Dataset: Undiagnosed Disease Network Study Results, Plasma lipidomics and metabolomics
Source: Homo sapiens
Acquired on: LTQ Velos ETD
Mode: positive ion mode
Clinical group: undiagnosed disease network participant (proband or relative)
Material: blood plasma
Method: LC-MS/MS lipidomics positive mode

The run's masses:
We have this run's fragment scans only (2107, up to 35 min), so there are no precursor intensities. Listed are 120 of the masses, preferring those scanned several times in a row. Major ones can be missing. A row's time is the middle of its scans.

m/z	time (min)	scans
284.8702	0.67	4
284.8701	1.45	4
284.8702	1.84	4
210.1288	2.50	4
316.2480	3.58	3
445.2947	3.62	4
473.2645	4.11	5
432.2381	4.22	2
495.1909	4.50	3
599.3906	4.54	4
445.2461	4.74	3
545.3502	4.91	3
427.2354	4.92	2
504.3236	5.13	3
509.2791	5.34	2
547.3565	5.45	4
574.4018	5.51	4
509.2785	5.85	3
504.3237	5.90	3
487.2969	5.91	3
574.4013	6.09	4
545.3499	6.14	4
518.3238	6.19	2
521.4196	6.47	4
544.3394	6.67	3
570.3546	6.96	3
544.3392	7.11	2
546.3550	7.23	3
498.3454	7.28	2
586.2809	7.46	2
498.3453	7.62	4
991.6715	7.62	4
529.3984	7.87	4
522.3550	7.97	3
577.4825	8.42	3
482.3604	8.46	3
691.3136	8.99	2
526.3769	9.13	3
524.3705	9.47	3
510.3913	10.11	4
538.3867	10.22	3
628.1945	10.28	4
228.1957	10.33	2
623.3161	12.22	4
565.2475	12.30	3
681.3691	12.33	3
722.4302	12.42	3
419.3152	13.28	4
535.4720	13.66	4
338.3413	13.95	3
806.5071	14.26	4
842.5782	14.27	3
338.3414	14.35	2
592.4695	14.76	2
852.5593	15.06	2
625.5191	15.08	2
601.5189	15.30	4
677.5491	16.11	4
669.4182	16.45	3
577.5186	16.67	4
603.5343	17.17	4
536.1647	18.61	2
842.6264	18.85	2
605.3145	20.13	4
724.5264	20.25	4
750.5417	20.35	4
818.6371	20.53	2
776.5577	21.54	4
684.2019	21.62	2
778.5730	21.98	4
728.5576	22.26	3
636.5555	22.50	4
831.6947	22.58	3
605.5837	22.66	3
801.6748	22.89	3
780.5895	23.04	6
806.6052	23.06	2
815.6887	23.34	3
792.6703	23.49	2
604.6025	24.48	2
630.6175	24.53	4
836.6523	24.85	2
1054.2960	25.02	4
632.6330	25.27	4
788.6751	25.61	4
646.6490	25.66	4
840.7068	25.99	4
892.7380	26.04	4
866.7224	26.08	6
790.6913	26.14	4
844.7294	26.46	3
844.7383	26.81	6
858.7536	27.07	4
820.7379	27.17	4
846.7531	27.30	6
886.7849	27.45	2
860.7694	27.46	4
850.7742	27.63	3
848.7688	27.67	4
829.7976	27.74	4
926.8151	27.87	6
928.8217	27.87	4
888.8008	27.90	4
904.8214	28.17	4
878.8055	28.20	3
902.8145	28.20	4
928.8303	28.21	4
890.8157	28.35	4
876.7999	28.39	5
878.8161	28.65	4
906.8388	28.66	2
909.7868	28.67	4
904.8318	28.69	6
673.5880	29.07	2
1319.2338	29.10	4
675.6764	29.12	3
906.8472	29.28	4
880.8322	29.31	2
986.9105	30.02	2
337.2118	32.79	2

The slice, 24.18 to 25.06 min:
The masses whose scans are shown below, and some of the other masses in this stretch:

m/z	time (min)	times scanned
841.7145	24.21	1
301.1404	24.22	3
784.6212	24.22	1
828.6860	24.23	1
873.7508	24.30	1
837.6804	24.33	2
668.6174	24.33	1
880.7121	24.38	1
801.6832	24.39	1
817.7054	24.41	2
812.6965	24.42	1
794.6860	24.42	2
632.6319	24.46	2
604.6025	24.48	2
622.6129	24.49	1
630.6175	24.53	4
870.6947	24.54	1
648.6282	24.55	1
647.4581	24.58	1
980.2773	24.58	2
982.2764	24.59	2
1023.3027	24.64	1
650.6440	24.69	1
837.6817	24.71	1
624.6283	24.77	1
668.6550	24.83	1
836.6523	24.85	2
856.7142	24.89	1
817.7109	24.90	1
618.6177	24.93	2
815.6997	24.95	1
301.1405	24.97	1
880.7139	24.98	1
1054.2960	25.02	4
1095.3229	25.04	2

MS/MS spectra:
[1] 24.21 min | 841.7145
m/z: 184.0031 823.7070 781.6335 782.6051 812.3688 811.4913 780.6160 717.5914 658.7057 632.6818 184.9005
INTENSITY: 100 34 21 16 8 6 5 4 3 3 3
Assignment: Neutral losses: H2O to 823.7070. Best ion formula, uncertain: C49H98N2O6P+. This scan alone may not settle the call.

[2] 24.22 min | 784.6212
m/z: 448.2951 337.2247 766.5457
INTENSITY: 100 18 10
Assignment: A weak lead: PE 40:1, C45H88NO8P, [M+H-H2O]+.

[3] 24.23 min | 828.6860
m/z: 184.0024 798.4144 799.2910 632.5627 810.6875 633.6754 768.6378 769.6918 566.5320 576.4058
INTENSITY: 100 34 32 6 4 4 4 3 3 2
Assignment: Best ion formula, uncertain: C48H95NO7P+. This scan alone may not settle the call.

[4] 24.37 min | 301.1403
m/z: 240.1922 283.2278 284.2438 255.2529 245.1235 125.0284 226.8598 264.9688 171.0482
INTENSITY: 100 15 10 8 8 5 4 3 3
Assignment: The ion is C16H22NaO4+. Another ion of the same compound would help confirm this. Some main peaks are unassigned, so the spectrum may be mixed.

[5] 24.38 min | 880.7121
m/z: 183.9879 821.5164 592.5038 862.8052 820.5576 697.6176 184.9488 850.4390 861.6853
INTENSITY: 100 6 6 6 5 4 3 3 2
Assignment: Best ion formula, uncertain: C52H99NO7P+. This scan alone may not settle the call.

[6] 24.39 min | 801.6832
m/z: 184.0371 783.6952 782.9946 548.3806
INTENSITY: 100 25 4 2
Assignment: A weak lead: SM 41:1;O2, C46H93N2O6P, [M+H]+.

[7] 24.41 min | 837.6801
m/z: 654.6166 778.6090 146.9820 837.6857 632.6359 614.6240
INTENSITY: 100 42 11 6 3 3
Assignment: Neutral losses: C3H9N to 778.6090. Fragments: 778.6090 C44H86NNaO6P+, 146.9820 C2H5NaO4P+. Probably SM 42:1;O2, C47H95N2O6P, as [M+Na]+.

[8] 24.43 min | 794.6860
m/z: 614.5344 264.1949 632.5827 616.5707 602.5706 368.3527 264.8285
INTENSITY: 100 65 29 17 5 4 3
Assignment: Fragments: 632.5827 C37H78NO6+, 614.5344 C36H72NO6+, 602.5706 C36H76NO5+. A weak lead: HexCer 42:1;O2, C48H93NO8, [M+H-H2O]+.

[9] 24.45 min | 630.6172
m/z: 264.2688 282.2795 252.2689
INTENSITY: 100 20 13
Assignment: A weak lead: Cer 42:2;O2, C42H81NO3, [M+H-H2O]+.

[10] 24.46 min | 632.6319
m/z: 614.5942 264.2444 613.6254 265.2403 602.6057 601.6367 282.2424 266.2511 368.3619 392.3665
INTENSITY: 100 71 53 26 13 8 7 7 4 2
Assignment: The ion is C42H82NO2+. This scan alone may not settle the call.

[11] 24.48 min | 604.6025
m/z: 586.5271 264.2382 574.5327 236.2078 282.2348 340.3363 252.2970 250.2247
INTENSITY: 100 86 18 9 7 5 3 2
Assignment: The ion is C40H78NO2+. This scan alone may not settle the call. Some main peaks are unassigned, so the spectrum may be mixed.

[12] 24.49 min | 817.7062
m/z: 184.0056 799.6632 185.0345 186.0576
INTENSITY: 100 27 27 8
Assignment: Best ion formula, uncertain: C47H96N2O6P+. The selected precursor is its M+2 isotope peak.

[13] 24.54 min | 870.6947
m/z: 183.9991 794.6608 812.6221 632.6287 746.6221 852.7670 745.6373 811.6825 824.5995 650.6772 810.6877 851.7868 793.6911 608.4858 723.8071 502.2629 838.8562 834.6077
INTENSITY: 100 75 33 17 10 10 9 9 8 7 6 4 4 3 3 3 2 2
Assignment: Best ion formula, uncertain: C50H97NO8P+. This scan alone may not settle the call.

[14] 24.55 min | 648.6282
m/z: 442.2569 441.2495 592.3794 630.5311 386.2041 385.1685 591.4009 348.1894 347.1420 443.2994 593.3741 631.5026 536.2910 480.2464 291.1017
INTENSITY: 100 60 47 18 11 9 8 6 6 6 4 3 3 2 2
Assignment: The ion is C42H82NO3+. This scan alone may not settle the call. Some main peaks are unassigned, so the spectrum may be mixed.

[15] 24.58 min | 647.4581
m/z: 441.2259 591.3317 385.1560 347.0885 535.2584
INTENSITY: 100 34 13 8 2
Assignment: The ion is C42H64O3P+. This scan alone may not settle the call. Some main peaks are unassigned, so the spectrum may be mixed.

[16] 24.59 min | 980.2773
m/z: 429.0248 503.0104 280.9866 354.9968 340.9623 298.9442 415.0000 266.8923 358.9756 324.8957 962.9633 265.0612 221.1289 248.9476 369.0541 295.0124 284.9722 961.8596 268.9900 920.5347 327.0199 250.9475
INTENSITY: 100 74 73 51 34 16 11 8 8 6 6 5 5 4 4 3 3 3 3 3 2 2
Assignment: Ion C45H51NNaO22+, likely [M+Na]+ of C45H51NO22; structure open. This scan alone may not settle the call.

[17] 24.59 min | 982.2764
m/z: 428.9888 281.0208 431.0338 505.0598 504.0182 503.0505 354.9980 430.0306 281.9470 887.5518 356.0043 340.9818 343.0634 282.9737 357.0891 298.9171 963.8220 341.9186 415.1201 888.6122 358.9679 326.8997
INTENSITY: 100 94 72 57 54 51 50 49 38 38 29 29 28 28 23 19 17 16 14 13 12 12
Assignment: Likely siloxane background ion. This scan alone may not settle the call.

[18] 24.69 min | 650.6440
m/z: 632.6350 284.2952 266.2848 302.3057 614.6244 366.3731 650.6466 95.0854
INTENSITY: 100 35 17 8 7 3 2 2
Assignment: Neutral losses: H2O to 632.6350. Assigned ions: 632.6350 C42H82NO2+, 284.2952 C18H38NO+, 266.2848 C18H36N+. A weak lead: Cer 42:1;O2, C42H83NO3, [M+H]+.

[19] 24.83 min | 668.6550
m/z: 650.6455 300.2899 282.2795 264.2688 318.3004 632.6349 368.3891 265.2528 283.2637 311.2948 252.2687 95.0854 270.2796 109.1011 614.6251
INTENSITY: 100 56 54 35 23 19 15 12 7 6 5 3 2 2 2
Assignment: Neutral losses: H2O to 650.6455, 2 H2O to 632.6349. Assigned product ions: 650.6455 C42H84NO3+, 300.2899 C18H38NO2+, 282.2795 C18H36NO+. Probably Cer 42:0;O3, C42H85NO4, as [M+H]+.

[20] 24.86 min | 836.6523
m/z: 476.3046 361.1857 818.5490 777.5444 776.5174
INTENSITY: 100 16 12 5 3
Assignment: The ion is C49H91NO7P+. Class: Glycerophospholipids. This scan alone may not settle the call.

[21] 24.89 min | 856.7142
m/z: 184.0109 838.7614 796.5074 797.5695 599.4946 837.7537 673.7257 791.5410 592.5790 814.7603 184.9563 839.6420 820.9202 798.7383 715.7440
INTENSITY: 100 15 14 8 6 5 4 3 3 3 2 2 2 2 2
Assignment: Best ion formula, uncertain: C50H99NO7P+. This scan alone may not settle the call. Some main peaks are unassigned, so the spectrum may be mixed.

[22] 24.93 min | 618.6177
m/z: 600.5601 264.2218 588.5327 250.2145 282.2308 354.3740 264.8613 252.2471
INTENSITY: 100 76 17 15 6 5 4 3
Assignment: The ion is C41H80NO2+. This scan alone may not settle the call. Some main peaks are unassigned, so the spectrum may be mixed.

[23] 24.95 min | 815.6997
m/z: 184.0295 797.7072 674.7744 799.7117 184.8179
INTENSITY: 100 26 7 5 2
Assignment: Ion C47H96N2O6P+, likely [M+H]+ of C47H95N2O6P; structure open. This scan alone may not settle the call.

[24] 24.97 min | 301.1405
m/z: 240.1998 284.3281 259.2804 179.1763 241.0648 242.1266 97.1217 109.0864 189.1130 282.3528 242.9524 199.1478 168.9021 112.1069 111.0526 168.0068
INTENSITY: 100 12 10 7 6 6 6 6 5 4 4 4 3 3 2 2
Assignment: Best ion formula, uncertain: C16H22NaO4+. This scan alone may not settle the call. Some main peaks are unassigned, so the spectrum may be mixed.

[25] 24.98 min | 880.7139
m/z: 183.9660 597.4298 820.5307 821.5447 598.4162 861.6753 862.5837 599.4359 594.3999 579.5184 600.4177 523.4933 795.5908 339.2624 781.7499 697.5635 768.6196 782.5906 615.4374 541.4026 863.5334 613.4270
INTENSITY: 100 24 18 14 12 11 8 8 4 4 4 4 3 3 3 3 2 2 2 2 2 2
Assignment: Best ion formula, uncertain: C52H99NO7P+. This scan alone may not settle the call. Some main peaks are unassigned, so the spectrum may be mixed.

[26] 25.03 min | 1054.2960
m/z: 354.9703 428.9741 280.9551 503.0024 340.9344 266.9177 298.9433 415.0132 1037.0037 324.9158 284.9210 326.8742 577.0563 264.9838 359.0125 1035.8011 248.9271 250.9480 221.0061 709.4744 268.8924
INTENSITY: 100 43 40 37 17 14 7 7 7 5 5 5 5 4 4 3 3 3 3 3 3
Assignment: Likely siloxane background ion. This scan alone may not settle the call.

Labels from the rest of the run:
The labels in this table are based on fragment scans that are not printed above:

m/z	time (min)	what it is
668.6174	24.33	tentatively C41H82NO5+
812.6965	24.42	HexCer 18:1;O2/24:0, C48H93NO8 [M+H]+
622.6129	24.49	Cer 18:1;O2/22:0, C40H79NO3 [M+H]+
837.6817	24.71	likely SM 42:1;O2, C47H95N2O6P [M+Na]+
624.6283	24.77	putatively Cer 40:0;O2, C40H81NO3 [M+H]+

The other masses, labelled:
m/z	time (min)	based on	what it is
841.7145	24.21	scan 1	tentatively C49H98N2O6P+
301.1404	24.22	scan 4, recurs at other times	probably C16H22NaO4+ (the spectrum may be mixed) (perhaps background, or a peak's tail)
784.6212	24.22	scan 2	tentatively PE 40:1, C45H88NO8P [M+H-H2O]+
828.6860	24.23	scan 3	tentatively C48H95NO7P+
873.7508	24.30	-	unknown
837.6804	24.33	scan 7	likely SM 42:1;O2, C47H95N2O6P [M+Na]+
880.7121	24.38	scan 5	tentatively C52H99NO7P+
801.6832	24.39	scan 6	tentatively SM 41:1;O2, C46H93N2O6P [M+H]+
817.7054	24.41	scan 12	perhaps an isotope peak of C47H96N2O6P+
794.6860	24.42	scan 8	tentatively HexCer 42:1;O2, C48H93NO8 [M+H-H2O]+
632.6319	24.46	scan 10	probably C42H82NO2+
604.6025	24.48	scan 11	probably C40H78NO2+ (the spectrum may be mixed)
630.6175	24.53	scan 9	tentatively Cer 42:2;O2, C42H81NO3 [M+H-H2O]+
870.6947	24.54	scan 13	tentatively C50H97NO8P+
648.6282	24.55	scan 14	probably C42H82NO3+ (the spectrum may be mixed)
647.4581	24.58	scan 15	probably C42H64O3P+ (the spectrum may be mixed)
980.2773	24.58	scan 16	probably C45H51NO22 [M+Na]+
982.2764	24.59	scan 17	probably a siloxane background ion
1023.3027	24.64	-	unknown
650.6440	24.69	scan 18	tentatively Cer 42:1;O2, C42H83NO3 [M+H]+
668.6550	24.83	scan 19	likely Cer 42:0;O3, C42H85NO4 [M+H]+
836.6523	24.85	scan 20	probably C49H91NO7P+
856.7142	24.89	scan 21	tentatively C50H99NO7P+ (the spectrum may be mixed)
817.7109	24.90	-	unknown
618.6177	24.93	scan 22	probably C41H80NO2+ (the spectrum may be mixed)
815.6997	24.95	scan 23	probably C47H95N2O6P [M+H]+
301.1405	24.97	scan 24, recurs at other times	tentatively C16H22NaO4+ (the spectrum may be mixed) (perhaps background, or a peak's tail)
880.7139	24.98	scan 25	tentatively C52H99NO7P+ (the spectrum may be mixed)
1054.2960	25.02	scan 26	probably a siloxane background ion
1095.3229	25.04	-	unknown